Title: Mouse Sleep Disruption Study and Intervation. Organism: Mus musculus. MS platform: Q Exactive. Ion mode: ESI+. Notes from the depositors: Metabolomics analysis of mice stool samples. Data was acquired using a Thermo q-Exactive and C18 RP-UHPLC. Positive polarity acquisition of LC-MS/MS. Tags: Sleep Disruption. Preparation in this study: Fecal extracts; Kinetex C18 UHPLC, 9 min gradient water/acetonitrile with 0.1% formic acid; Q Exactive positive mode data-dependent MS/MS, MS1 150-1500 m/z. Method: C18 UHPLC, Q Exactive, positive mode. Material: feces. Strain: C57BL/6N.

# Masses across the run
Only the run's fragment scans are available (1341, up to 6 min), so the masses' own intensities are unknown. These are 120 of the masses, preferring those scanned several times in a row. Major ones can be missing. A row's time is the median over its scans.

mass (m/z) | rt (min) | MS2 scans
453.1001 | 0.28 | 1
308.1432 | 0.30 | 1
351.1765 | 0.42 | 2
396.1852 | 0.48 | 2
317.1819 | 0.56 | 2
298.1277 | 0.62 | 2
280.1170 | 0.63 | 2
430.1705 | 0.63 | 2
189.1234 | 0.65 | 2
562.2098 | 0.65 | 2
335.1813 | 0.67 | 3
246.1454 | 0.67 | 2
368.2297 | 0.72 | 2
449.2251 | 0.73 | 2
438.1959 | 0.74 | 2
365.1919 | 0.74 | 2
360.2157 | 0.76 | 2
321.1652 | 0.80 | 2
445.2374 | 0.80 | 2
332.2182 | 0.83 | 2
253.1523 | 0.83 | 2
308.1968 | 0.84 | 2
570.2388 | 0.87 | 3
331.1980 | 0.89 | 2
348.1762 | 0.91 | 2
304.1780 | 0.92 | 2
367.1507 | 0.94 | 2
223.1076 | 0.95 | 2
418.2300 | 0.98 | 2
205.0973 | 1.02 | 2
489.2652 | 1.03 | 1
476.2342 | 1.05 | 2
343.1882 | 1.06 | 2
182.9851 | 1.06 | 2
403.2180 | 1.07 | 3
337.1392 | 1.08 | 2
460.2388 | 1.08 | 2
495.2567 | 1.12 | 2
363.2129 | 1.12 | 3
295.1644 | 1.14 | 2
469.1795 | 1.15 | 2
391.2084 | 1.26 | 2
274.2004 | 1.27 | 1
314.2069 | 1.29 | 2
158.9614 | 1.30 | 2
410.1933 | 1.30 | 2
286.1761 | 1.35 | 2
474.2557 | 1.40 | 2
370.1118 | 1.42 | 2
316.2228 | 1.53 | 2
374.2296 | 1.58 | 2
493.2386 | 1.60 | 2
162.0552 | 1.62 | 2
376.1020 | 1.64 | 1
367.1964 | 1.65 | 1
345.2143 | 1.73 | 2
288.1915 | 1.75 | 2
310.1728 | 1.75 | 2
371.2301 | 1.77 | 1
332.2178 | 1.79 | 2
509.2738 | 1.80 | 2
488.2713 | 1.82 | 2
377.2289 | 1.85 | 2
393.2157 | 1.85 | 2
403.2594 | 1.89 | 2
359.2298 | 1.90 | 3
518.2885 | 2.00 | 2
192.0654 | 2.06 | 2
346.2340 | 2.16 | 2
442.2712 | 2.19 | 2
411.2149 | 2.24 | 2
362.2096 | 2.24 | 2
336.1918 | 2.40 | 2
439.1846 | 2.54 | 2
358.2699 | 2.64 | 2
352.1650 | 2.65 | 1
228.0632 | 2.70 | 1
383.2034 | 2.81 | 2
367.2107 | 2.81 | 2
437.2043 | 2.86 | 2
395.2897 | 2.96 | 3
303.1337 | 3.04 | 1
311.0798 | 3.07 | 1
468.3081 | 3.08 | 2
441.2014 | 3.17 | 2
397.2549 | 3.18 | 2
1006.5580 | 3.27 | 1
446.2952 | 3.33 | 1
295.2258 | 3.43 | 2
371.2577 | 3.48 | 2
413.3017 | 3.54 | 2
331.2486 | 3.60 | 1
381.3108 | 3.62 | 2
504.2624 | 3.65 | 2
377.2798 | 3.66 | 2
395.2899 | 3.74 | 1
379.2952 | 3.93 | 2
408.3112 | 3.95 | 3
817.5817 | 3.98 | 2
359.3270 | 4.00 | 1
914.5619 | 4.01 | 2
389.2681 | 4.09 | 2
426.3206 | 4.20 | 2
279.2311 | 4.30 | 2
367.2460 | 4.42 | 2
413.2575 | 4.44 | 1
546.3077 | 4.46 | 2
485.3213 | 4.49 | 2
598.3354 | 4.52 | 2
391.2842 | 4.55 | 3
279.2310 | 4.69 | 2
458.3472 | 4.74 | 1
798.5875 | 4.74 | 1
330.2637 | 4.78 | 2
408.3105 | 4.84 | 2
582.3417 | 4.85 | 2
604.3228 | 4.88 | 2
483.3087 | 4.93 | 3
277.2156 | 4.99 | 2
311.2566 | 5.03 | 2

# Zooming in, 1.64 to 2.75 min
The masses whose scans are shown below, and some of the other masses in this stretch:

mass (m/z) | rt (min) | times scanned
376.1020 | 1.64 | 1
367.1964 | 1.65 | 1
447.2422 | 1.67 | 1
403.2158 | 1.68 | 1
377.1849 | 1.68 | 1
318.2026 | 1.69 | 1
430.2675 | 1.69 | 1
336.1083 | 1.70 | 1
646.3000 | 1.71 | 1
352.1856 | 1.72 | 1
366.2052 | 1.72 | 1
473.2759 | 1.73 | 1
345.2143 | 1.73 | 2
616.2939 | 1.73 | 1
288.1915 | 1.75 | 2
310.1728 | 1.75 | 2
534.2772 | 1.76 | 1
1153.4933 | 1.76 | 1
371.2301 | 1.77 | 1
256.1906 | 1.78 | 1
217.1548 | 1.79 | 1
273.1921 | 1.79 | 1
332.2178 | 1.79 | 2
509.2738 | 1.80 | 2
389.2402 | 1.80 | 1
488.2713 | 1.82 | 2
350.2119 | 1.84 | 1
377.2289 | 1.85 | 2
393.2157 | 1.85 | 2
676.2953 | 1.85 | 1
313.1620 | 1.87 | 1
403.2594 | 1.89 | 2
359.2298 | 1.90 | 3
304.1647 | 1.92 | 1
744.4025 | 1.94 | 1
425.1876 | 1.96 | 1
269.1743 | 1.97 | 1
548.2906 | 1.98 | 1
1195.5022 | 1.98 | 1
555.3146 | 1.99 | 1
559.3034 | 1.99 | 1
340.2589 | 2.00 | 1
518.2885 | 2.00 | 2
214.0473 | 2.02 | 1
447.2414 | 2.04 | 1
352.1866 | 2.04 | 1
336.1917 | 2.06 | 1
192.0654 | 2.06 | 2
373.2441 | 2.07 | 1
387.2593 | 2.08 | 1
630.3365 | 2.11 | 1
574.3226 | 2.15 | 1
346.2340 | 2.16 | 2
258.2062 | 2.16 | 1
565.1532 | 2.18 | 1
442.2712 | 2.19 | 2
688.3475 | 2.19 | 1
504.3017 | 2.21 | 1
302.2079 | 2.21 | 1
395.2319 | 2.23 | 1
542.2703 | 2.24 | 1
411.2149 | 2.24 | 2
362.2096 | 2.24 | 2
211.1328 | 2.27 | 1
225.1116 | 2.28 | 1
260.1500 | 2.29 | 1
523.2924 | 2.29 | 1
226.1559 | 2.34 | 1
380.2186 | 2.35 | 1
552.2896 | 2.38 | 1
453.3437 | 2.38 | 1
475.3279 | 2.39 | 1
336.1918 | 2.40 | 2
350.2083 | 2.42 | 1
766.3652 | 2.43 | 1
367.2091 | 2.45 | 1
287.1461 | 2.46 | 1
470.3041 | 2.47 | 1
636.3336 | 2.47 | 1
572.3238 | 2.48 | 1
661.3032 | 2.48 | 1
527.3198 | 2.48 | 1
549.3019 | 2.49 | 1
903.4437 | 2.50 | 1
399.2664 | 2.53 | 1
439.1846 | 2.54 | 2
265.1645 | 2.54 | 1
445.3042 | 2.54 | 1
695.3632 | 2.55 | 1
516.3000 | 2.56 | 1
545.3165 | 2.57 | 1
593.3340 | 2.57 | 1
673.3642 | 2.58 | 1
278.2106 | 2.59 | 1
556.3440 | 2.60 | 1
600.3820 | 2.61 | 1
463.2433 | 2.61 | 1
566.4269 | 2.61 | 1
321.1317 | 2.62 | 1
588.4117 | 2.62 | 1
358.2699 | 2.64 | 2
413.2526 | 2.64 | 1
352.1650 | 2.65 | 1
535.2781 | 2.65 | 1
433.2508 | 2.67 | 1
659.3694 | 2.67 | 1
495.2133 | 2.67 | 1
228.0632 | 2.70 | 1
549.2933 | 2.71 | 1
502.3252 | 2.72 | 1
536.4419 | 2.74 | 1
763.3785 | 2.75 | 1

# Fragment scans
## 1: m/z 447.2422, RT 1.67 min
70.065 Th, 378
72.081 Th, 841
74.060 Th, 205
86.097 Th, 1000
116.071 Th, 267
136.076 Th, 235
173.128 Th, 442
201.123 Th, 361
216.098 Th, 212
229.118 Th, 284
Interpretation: Tentative composition C19H35N4O8+. A better scan would help confirm this. Estimated probability 0.72.
Assigned peaks:
70.065 = C4H8N+
72.081 = C4H10N+
74.060 = C3H8NO+
86.097 = C5H12N+
116.071 = C5H10NO2+
136.076 = C8H10NO+
173.128 = C8H17N2O2+
201.123 = C9H17N2O3+
216.098 = C8H14N3O4+
229.118 = C10H17N2O4+

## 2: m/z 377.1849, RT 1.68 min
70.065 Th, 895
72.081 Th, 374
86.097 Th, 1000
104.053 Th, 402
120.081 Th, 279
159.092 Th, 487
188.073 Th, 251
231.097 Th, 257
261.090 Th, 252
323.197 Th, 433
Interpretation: Tentatively Ile-Asn-Met, CCC(C)C(N)C(=O)NC(CC(N)=O)C(=O)NC(CCSC)C(=O)O or a related isomer (C15H28N4O5S, [M+H]+). A better scan would help confirm this. Estimated probability 0.51.
Assigned peaks:
70.065 = C4H8N+
72.081 = C4H10N+
86.097 = C5H12N+
104.053 = C4H10NS+
159.092 = C10H11N2+
188.073 = C8H14NO2S+
231.097 = C9H15N2O5+
261.090 = C10H17N2O4S+

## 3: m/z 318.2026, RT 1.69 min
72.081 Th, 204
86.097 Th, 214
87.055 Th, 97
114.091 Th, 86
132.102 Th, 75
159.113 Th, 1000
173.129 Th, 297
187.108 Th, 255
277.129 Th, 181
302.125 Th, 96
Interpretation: Likely formula C14H27N3O5 ([M+H]+, ion C14H28N3O5+). Estimated probability 0.98.
Assigned peaks:
72.081 = C4H10N+
86.097 = C5H12N+
87.055 = C3H7N2O+
114.091 = C6H12NO+
132.102 = C6H14NO2+
159.113 = C7H15N2O2+
173.129 = C8H17N2O2+
187.108 = C8H15N2O3+
Candidates for C14H27N3O5 [M+H]+, with the chance of each:
Ser-Val-Ile, CCC(C)C(NC(=O)C(NC(=O)C(N)CO)C(C)C)C(=O)O: 0.20
Ser-Val-Leu, CC(C)CC(NC(=O)C(NC(=O)C(N)CO)C(C)C)C(=O)O: 0.15
Ser-Leu-Val, CC(C)CC(NC(=O)C(N)CO)C(=O)NC(C(=O)O)C(C)C: 0.07
none of these: 0.58

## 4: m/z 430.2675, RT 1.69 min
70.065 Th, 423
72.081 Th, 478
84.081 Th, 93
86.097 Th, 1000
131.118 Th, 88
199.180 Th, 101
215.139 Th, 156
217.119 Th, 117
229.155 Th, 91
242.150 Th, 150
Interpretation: Low-mass fragments fit 86.097 C5H12N+, 84.081 C5H10N+, 72.081 C4H10N+, 70.065 C4H8N+.

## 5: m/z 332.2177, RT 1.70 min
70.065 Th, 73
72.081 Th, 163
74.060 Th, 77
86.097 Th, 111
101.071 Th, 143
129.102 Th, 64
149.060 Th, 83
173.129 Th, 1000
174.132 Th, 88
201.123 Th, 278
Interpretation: Likely formula C15H29N3O5 ([M+H]+, ion C15H30N3O5+). Estimated probability 0.97.
Assigned peaks:
70.065 = C4H8N+
72.081 = C4H10N+
74.060 = C3H8NO+
86.097 = C5H12N+
101.071 = C4H9N2O+
129.102 = C6H13N2O+
149.060 = C9H9O2+
173.129 = C8H17N2O2+
201.123 = C9H17N2O3+
Candidates for C15H29N3O5 [M+H]+, with the chance of each:
Thr-Val-Leu, CC(C)CC(NC(=O)C(NC(=O)C(N)C(C)O)C(C)C)C(=O)O: 0.21
Thr-Val-Ile, CCC(C)C(NC(=O)C(NC(=O)C(N)C(C)O)C(C)C)C(=O)O: 0.09
none of these: 0.70

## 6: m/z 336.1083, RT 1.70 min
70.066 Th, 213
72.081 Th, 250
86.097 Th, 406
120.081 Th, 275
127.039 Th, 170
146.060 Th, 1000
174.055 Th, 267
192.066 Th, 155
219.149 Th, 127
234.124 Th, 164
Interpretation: Tentative composition C16H18NO7+. Estimated probability 0.74.
Assigned peaks:
70.066 = C4H8N+
72.081 = C4H10N+
86.097 = C5H12N+
127.039 = C6H7O3+
146.060 = C9H8NO+
174.055 = C10H8NO2+
192.066 = C10H10NO3+
234.124 = C14H18O3+•

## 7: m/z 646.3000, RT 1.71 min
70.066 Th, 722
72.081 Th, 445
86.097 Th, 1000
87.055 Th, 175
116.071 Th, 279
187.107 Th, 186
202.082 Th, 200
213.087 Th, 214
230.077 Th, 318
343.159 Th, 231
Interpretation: Likely formula C26H43N7O12 ([M+H]+, ion C26H44N7O12+). Estimated probability 0.92.
Assigned peaks:
70.066 = C4H8N+
72.081 = C4H10N+
86.097 = C5H12N+
87.055 = C3H7N2O+
116.071 = C5H10NO2+
187.107 = C8H15N2O3+
202.082 = C7H12N3O4+
213.087 = C9H13N2O4+

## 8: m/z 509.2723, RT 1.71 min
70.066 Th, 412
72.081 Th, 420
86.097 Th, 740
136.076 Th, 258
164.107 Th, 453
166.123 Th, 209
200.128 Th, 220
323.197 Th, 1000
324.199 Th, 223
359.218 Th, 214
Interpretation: Low-mass fragments fit 166.123 C10H16NO+, 164.107 C10H14NO+, 86.097 C5H12N+, 72.081 C4H10N+, 70.066 C4H8N+.

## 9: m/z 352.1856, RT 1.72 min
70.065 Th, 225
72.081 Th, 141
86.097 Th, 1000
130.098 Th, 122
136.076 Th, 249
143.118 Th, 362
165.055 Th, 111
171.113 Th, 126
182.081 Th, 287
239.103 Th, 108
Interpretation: Likely formula C17H25N3O5 ([M+H]+, ion C17H26N3O5+). Estimated probability 0.99.
Assigned peaks:
70.065 = C4H8N+
72.081 = C4H10N+
86.097 = C5H12N+
130.098 = C5H12N3O+
136.076 = C8H10NO+
143.118 = C7H15N2O+
165.055 = C9H9O3+
171.113 = C8H15N2O2+
182.081 = C9H12NO3+
239.103 = C11H15N2O4+
Candidates for C17H25N3O5 [M+H]+, with the chance of each:
Gly-Leu-Tyr, CC(C)CC(NC(=O)CN)C(=O)NC(Cc1ccc(O)cc1)C(=O)O: 0.07
Gly-Ile-Tyr, CCC(C)C(NC(=O)CN)C(=O)NC(Cc1ccc(O)cc1)C(=O)O: 0.06
Ile-Gly-Tyr, CCC(C)C(N)C(=O)NCC(=O)NC(Cc1ccc(O)cc1)C(=O)O: 0.06
Leu-Gly-Tyr, CC(C)CC(N)C(=O)NCC(=O)NC(Cc1ccc(O)cc1)C(=O)O: 0.05
none of these: 0.76

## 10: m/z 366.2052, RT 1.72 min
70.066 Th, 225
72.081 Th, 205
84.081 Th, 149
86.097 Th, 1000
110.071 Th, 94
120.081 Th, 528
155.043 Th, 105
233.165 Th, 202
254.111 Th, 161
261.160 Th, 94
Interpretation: Low-mass fragments fit 86.097 C5H12N+, 84.081 C5H10N+, 72.081 C4H10N+, 70.066 C4H8N+.

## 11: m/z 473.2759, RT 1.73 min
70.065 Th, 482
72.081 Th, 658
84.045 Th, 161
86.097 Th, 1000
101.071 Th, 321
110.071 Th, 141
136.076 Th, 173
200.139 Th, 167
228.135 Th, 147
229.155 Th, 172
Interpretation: Formula candidates: C25H37N4O5+ 0.11. Low-mass fragments fit 101.071 C4H9N2O+, 86.097 C5H12N+, 84.045 C4H6NO+, 72.081 C4H10N+, 70.065 C4H8N+.

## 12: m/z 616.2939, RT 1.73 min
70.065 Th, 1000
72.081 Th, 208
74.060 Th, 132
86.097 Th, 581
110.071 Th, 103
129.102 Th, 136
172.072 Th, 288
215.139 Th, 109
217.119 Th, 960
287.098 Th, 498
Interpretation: Likely formula C25H41N7O11 ([M+H]+, ion C25H42N7O11+). Estimated probability 0.95. Class: Peptidomimetics.
Assigned peaks:
70.065 = C4H8N+
72.081 = C4H10N+
74.060 = C3H8NO+
86.097 = C5H12N+
110.071 = C5H8N3+
129.102 = C6H13N2O+
172.072 = C6H10N3O3+
215.139 = C10H19N2O3+

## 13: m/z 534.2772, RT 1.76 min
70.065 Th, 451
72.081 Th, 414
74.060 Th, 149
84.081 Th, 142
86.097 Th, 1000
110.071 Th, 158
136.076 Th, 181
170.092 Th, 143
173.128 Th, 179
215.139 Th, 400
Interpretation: Composition C22H40N5O10+; not identified further. Estimated probability 0.91.
Assigned peaks:
70.065 = C4H8N+
72.081 = C4H10N+
74.060 = C3H8NO+
84.081 = C5H10N+
86.097 = C5H12N+
110.071 = C5H8N3+
136.076 = C8H10NO+
170.092 = C7H12N3O2+
173.128 = C8H17N2O2+
215.139 = C10H19N2O3+

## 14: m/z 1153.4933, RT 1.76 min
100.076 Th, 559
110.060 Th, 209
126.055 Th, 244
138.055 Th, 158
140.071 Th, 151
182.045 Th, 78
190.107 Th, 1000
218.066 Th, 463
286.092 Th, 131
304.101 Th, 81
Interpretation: Unassigned.

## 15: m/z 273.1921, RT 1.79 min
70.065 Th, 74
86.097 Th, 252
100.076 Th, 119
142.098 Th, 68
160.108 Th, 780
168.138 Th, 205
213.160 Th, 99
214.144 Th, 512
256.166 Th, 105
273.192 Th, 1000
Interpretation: Likely formula C12H24N4O3 ([M+H]+, ion C12H25N4O3+). Estimated probability 0.96. Class: Carboxylic acids and derivatives.
Assigned peaks:
70.065 = C4H8N+
86.097 = C5H12N+
100.076 = C5H10NO+
142.098 = C6H12N3O+
160.108 = C6H14N3O2+
168.138 = C10H18NO+
213.160 = C11H21N2O2+ (CH4N2O lost)
214.144 = C11H20NO3+ (CH5N3 lost)
256.166 = C12H22N3O3+ (NH3 lost)
273.192 = precursor
Candidates for C12H24N4O3 [M+H]+, with the chance of each:
CCC(C)C(NC(=O)CCCCNC(=N)N)C(=O)O (in silico): 0.18
CC(C)CC(NC(=O)CCCCNC(=N)N)C(=O)O (in silico): 0.04
none of these: 0.78

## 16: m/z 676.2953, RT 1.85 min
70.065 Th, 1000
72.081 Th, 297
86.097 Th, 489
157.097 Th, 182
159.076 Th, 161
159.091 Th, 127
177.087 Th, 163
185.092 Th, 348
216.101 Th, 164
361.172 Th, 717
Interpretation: Likely formula C30H41N7O11 ([M+H]+, ion C30H42N7O11+). Estimated probability 0.89.
Assigned peaks:
70.065 = C4H8N+
72.081 = C4H10N+
86.097 = C5H12N+
157.097 = C7H13N2O2+
159.076 = C6H11N2O3+
159.091 = C10H11N2+
177.087 = C6H13N2O4+
185.092 = C8H13N2O3+
216.101 = C13H14NO2+

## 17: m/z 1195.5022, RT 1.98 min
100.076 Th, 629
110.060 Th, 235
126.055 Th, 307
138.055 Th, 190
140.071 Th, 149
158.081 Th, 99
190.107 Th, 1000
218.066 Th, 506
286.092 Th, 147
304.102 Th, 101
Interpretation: No annotation.

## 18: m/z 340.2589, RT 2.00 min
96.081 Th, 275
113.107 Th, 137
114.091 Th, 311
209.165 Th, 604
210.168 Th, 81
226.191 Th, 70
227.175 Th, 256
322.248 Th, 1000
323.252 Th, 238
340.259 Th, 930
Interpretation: Tentatively O=C1CCCCCNC(=O)CCCCCNC(=O)CCCCCN1 (C18H33N3O3, [M+H]+). Estimated probability 0.57.
Assigned peaks:
96.081 = C6H10N+
113.107 = C6H13N2+
114.091 = C6H12NO+
209.165 = C12H21N2O+
226.191 = C12H24N3O+
227.175 = C12H23N2O2+
322.248 = C18H32N3O2+ (H2O lost)
340.259 = precursor
Candidates for C18H33N3O3 [M+H]+, with the chance of each:
O=C1CCCCCNC(=O)CCCCCNC(=O)CCCCCN1: 0.57
none of these: 0.43

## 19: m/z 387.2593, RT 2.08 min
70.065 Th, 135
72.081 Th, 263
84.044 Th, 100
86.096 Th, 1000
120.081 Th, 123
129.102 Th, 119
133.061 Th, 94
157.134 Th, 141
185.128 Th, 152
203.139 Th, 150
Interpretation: Likely formula C18H34N4O5 ([M+H]+, ion C18H35N4O5+). Estimated probability 0.87.
Assigned peaks:
70.065 = C4H8N+
72.081 = C4H10N+
84.044 = C4H6NO+
86.096 = C5H12N+
129.102 = C6H13N2O+
133.061 = C4H9N2O3+
157.134 = C8H17N2O+
185.128 = C9H17N2O2+
203.139 = C9H19N2O3+
Candidates for C18H34N4O5 [M+H]+, with the chance of each:
CCC(C)C(N)C(=O)NC(C)C(=O)NC(C)C(=O)NC(C(=O)O)C(C)CC: 0.09
CCC(C)C(NC(=O)C(NC(=O)C(C)NC(=O)C(C)N)C(C)CC)C(=O)O: 0.06
CCC(C)C(NC(=O)C(C)NC(=O)C(C)NC(=O)C(N)CC(C)C)C(=O)O (in silico): 0.03
none of these: 0.82

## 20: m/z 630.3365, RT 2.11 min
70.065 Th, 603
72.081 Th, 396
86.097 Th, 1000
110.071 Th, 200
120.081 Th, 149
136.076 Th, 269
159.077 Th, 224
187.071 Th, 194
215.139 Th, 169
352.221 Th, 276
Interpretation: Low-mass fragments fit 86.097 C5H12N+, 72.081 C4H10N+, 70.065 C4H8N+.

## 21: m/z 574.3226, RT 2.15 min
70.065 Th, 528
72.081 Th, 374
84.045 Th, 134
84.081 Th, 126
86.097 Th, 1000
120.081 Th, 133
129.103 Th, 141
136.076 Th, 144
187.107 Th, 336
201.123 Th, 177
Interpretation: Tentative composition C27H45N5NaO7+. This ion alone may not settle the call. Estimated probability 0.72.
Assigned peaks:
70.065 = C4H8N+
72.081 = C4H10N+
84.045 = C4H6NO+
84.081 = C5H10N+
86.097 = C5H12N+
129.103 = C6H13N2O+
136.076 = C8H10NO+
187.107 = C8H15N2O3+
201.123 = C9H17N2O3+

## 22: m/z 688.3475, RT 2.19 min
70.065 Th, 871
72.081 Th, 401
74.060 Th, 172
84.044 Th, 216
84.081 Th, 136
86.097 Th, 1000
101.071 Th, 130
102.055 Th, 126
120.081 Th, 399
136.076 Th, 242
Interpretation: Low-mass fragments fit 102.055 C4H8NO2+, 101.071 C4H9N2O+, 86.097 C5H12N+, 84.081 C5H10N+, 84.044 C4H6NO+, 74.060 C3H8NO+, 72.081 C4H10N+, 70.065 C4H8N+.

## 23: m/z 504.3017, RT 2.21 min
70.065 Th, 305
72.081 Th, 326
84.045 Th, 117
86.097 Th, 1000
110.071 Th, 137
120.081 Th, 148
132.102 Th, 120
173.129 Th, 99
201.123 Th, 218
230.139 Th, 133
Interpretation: Tentative composition C22H42N5O8+. This ion alone may not settle the call. Estimated probability 0.52.
Assigned peaks:
70.065 = C4H8N+
72.081 = C4H10N+
84.045 = C4H6NO+
86.097 = C5H12N+
110.071 = C5H8N3+
132.102 = C6H14NO2+
173.129 = C8H17N2O2+
201.123 = C9H17N2O3+

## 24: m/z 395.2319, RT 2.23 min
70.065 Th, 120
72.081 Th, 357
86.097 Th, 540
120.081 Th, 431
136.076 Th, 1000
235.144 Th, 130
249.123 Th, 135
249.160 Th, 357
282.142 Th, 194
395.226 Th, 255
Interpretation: Formula candidates: C24H31N2O3+ 0.53. If right, neutral C24H30N2O3, [M+H]+. If C24H31N2O3+: assigned product ions: 249.160 C14H21N2O2+, 249.123 C13H17N2O3+, 235.144 C13H19N2O2+, 136.076 C8H10NO+, 86.097 C5H12N+, 72.081 C4H10N+, 70.065 C4H8N+.

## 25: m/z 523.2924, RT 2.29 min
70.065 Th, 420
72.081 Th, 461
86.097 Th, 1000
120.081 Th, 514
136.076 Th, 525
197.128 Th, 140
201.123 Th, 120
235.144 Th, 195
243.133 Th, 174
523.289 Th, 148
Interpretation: Low-mass fragments fit 86.097 C5H12N+, 72.081 C4H10N+, 70.065 C4H8N+.

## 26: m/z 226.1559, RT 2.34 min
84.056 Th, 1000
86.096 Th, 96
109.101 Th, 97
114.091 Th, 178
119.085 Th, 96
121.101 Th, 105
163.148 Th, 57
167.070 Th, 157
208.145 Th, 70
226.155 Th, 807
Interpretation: Formula candidates: C11H20N3O2+ 0.08. Low-mass fragments fit 163.148 C12H19+, 121.101 C9H13+, 119.085 C9H11+, 109.101 C8H13+, 86.096 C5H12N+.

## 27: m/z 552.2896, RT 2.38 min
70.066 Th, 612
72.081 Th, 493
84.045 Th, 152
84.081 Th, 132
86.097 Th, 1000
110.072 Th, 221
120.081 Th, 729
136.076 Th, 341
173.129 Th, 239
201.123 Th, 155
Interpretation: Low-mass fragments fit 86.097 C5H12N+, 84.081 C5H10N+, 84.045 C4H6NO+, 72.081 C4H10N+, 70.066 C4H8N+.

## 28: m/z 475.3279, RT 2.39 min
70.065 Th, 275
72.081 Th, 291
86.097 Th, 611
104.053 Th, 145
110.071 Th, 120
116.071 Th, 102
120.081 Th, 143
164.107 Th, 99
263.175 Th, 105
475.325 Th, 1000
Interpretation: Formula candidates: C26H43N4O4+ 0.10. Low-mass fragments fit 116.071 C5H10NO2+, 86.097 C5H12N+, 72.081 C4H10N+, 70.065 C4H8N+.

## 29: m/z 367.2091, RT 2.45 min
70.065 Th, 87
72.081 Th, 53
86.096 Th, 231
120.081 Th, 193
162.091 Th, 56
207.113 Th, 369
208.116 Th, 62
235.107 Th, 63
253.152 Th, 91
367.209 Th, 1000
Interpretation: Low-mass fragments fit 86.096 C5H12N+, 72.081 C4H10N+, 70.065 C4H8N+.

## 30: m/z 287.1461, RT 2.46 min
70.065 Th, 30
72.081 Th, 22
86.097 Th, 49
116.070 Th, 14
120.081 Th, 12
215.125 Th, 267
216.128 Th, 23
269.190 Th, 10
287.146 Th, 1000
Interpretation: Low-mass fragments fit 116.070 C5H10NO2+, 86.097 C5H12N+, 72.081 C4H10N+, 70.065 C4H8N+.

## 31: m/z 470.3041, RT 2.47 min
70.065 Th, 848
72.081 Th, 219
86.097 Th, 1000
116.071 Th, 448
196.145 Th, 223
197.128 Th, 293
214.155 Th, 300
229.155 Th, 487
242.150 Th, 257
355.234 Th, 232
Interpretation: Low-mass fragments fit 116.071 C5H10NO2+, 86.097 C5H12N+, 72.081 C4H10N+, 70.065 C4H8N+.

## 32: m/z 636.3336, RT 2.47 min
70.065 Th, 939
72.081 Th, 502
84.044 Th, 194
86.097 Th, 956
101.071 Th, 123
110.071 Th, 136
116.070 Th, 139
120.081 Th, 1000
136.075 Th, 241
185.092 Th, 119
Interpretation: Low-mass fragments fit 116.070 C5H10NO2+, 110.071 C5H8N3+, 101.071 C4H9N2O+, 86.097 C5H12N+, 84.044 C4H6NO+, 72.081 C4H10N+, 70.065 C4H8N+.

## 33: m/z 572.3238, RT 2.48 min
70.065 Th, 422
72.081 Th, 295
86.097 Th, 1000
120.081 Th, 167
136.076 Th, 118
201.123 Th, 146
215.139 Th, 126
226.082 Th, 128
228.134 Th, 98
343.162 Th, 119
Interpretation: Low-mass fragments fit 86.097 C5H12N+, 72.081 C4H10N+, 70.065 C4H8N+.

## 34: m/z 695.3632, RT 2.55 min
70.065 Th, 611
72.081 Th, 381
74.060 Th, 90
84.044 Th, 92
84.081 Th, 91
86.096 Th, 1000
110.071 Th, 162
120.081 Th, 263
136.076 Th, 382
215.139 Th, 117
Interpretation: Low-mass fragments fit 86.096 C5H12N+, 84.081 C5H10N+, 84.044 C4H6NO+, 74.060 C3H8NO+, 72.081 C4H10N+, 70.065 C4H8N+.

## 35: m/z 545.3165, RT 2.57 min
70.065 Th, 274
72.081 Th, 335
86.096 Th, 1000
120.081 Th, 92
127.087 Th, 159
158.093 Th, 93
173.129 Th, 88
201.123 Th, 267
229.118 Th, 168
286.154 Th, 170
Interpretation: Low-mass fragments fit 86.096 C5H12N+, 72.081 C4H10N+, 70.065 C4H8N+.

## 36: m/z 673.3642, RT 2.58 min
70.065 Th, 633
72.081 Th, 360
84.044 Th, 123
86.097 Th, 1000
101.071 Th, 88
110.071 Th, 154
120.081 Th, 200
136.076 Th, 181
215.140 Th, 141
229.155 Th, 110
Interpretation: Low-mass fragments fit 101.071 C4H9N2O+, 86.097 C5H12N+, 84.044 C4H6NO+, 72.081 C4H10N+, 70.065 C4H8N+.

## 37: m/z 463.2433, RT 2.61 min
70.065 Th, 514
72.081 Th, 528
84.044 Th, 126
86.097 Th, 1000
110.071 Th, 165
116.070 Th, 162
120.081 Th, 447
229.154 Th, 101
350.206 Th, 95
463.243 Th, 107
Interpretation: Tentative composition C24H35N2O7+. This ion alone may not settle the call. Estimated probability 0.54.
Assigned peaks:
70.065 = C4H8N+
72.081 = C4H10N+
84.044 = C4H6NO+
86.097 = C5H12N+
116.070 = C5H10NO2+
229.154 = C11H21N2O3+
463.243 = precursor

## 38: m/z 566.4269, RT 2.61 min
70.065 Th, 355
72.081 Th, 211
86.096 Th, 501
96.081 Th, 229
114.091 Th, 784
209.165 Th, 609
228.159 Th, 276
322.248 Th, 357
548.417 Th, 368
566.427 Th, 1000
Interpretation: Tentatively O=C1CCCCCNC(=O)CCCCCNC(=O)CCCCCNC(=O)CCCCCNC(=O)CCCCCN1 (C30H55N5O5, [M+H]+). A better scan would help confirm this. Estimated probability 0.53.
Assigned peaks:
70.065 = C4H8N+
72.081 = C4H10N+
86.096 = C5H12N+
96.081 = C6H10N+
114.091 = C6H12NO+
209.165 = C12H21N2O+
228.159 = C12H22NO3+
322.248 = C18H32N3O2+
548.417 = C30H54N5O4+ (H2O lost)
566.427 = precursor
Candidates for C30H55N5O5 [M+H]+, with the chance of each:
O=C1CCCCCNC(=O)CCCCCNC(=O)CCCCCNC(=O)CCCCCNC(=O)CCCCCN1: 0.53
none of these: 0.47

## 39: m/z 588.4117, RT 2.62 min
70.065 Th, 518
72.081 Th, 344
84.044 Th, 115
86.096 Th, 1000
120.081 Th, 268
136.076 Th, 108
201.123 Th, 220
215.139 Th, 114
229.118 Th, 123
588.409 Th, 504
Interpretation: Low-mass fragments fit 136.076 C8H10NO+, 86.096 C5H12N+, 84.044 C4H6NO+, 72.081 C4H10N+, 70.065 C4H8N+.

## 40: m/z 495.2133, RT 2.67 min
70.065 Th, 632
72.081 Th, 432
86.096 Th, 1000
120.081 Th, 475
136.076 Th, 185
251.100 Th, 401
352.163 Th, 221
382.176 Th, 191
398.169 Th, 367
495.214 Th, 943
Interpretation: Low-mass fragments fit 86.096 C5H12N+, 72.081 C4H10N+, 70.065 C4H8N+.

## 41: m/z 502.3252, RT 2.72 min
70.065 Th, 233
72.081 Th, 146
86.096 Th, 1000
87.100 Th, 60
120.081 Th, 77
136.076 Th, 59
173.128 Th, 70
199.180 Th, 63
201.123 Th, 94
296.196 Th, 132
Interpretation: Likely formula C23H43N5O7 ([M+H]+, ion C23H44N5O7+). A better scan would help confirm this. Estimated probability 0.76.
Assigned peaks:
70.065 = C4H8N+
72.081 = C4H10N+
86.096 = C5H12N+
136.076 = C8H10NO+
173.128 = C8H17N2O2+
199.180 = C11H23N2O+
201.123 = C9H17N2O3+
296.196 = C15H26N3O3+

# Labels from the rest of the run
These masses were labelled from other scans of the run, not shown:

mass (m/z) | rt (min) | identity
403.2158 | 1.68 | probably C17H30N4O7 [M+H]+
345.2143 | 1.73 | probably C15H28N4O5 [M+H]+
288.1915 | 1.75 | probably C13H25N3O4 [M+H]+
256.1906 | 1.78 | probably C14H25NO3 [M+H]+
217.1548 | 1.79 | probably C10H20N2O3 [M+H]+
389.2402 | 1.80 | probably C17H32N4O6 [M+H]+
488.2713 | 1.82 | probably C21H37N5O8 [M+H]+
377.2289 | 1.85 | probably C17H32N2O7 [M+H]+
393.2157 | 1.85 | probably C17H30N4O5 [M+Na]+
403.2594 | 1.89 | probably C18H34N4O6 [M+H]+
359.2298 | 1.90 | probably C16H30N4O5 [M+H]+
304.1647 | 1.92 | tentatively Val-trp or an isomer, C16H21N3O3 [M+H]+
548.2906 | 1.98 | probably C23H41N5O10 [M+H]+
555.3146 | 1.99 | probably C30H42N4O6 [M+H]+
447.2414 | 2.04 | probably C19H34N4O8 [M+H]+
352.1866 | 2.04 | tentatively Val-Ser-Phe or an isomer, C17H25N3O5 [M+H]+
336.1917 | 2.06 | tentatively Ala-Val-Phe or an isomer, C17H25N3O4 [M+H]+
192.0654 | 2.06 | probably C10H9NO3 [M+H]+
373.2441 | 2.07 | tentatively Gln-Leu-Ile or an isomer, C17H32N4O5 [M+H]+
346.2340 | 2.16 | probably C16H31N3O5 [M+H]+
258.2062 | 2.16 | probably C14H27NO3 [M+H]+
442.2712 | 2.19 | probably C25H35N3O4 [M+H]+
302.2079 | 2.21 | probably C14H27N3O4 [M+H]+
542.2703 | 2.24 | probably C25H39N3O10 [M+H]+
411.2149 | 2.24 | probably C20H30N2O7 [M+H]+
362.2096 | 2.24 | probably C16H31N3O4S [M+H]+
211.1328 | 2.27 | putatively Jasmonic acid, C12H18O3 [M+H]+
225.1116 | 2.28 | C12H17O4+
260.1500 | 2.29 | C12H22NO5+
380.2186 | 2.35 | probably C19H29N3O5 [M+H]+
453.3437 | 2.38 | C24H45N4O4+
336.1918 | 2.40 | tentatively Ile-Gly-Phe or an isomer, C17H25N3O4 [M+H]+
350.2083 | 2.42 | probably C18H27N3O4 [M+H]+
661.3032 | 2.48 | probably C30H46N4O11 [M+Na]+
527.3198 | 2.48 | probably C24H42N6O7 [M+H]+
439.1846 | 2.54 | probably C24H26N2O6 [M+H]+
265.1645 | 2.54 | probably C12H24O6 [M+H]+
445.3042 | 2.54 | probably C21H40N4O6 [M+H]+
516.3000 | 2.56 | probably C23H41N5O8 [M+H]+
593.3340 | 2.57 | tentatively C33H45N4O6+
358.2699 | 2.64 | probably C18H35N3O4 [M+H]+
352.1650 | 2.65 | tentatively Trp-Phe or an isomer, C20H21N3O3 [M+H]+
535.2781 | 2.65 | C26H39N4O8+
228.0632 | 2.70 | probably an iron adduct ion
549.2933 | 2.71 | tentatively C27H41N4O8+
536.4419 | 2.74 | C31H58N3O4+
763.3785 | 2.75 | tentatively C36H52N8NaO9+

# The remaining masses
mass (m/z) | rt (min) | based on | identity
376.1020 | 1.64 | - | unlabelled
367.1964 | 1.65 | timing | probably [M+Na]+ of the molecule that gives 345.2143 (C15H28N4O5)
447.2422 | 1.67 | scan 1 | tentatively C19H35N4O8+
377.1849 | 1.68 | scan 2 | tentatively Ile-Asn-Met or an isomer, C15H28N4O5S [M+H]+
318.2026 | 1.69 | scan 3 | probably C14H27N3O5 [M+H]+
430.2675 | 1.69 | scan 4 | unlabelled
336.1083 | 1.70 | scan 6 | tentatively C16H18NO7+
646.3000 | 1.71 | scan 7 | probably C26H43N7O12 [M+H]+
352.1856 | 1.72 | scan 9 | probably C17H25N3O5 [M+H]+
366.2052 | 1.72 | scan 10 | unlabelled
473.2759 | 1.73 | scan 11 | unlabelled
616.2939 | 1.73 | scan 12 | probably C25H41N7O11 [M+H]+
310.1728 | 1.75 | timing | probably [M+Na]+ of the molecule that gives 288.1915 (C13H25N3O4)
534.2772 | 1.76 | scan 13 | C22H40N5O10+
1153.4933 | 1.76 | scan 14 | unlabelled
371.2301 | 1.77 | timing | probably [M+H-H2O]+ of the molecule that gives 389.2402 (C17H32N4O6)
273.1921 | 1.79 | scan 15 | probably C12H24N4O3 [M+H]+
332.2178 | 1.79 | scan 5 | probably C15H29N3O5 [M+H]+
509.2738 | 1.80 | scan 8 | unlabelled
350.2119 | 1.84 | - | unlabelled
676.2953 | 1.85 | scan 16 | probably C30H41N7O11 [M+H]+
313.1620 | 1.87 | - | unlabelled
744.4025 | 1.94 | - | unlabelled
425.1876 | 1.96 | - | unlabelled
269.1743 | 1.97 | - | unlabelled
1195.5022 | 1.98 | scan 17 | unlabelled
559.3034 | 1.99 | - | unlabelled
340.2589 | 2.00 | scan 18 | tentatively O=C1CCCCCNC(=O)CCCCCNC(=O)CCCCCN1, C18H33N3O3 [M+H]+, usually a lab contaminant
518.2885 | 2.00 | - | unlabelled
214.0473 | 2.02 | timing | probably [M+Na]+ of the molecule that gives 192.0654 (C10H9NO3)
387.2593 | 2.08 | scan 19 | probably C18H34N4O5 [M+H]+
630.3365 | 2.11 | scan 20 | unlabelled
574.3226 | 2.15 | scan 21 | tentatively C27H45N5NaO7+
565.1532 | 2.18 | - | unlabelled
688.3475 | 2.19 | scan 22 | unlabelled
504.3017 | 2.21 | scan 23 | tentatively C22H42N5O8+
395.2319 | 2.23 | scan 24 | unlabelled
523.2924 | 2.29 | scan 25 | unlabelled
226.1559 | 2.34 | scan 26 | unlabelled
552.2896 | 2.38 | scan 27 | unlabelled
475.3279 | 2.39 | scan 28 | unlabelled
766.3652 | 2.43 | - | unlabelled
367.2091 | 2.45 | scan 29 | unlabelled
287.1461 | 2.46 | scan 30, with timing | probably [M+Na]+ of the molecule that gives 265.1645 (C12H24O6)
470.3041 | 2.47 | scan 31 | unlabelled
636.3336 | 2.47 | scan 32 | unlabelled
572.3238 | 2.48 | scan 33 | unlabelled
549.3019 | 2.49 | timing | probably [M+Na]+ of the molecule that gives 527.3198 (C24H42N6O7)
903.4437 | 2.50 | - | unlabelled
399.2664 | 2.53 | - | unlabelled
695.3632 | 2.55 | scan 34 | unlabelled
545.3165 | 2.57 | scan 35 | unlabelled
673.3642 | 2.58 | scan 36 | unlabelled
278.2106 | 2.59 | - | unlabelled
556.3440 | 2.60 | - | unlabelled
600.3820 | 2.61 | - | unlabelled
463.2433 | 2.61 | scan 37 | tentatively C24H35N2O7+
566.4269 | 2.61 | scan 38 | tentatively O=C1CCCCCNC(=O)CCCCCNC(=O)CCCCCNC(=O)CCCCCNC(=O)CCCCCN1, C30H55N5O5 [M+H]+, usually a lab contaminant
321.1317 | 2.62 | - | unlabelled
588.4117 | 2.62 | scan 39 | unlabelled
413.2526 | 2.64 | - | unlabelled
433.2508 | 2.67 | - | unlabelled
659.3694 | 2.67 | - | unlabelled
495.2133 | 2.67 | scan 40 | unlabelled
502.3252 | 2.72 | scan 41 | probably C23H43N5O7 [M+H]+

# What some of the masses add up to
- At 1.73 min, 2 masses probably come from one molecule, C15H28N4O5: 345.2143 [M+H]+ and 367.1964 [M+Na]+.
- At 1.75 min, 2 masses probably come from one molecule, C13H25N3O4: 288.1915 [M+H]+ and 310.1728 [M+Na]+.
- At 1.80 min, 2 masses probably come from one molecule, C17H32N4O6: 389.2402 [M+H]+ and 371.2301 [M+H-H2O]+.
- At 2.06 min, 2 masses probably come from one molecule, C10H9NO3: 192.0654 [M+H]+ and 214.0473 [M+Na]+.
- At 2.48 min, 2 masses probably come from one molecule, C24H42N6O7: 527.3198 [M+H]+ and 549.3019 [M+Na]+.
- At 2.54 min, 2 masses probably come from one molecule, C12H24O6: 265.1645 [M+H]+ and 287.1461 [M+Na]+.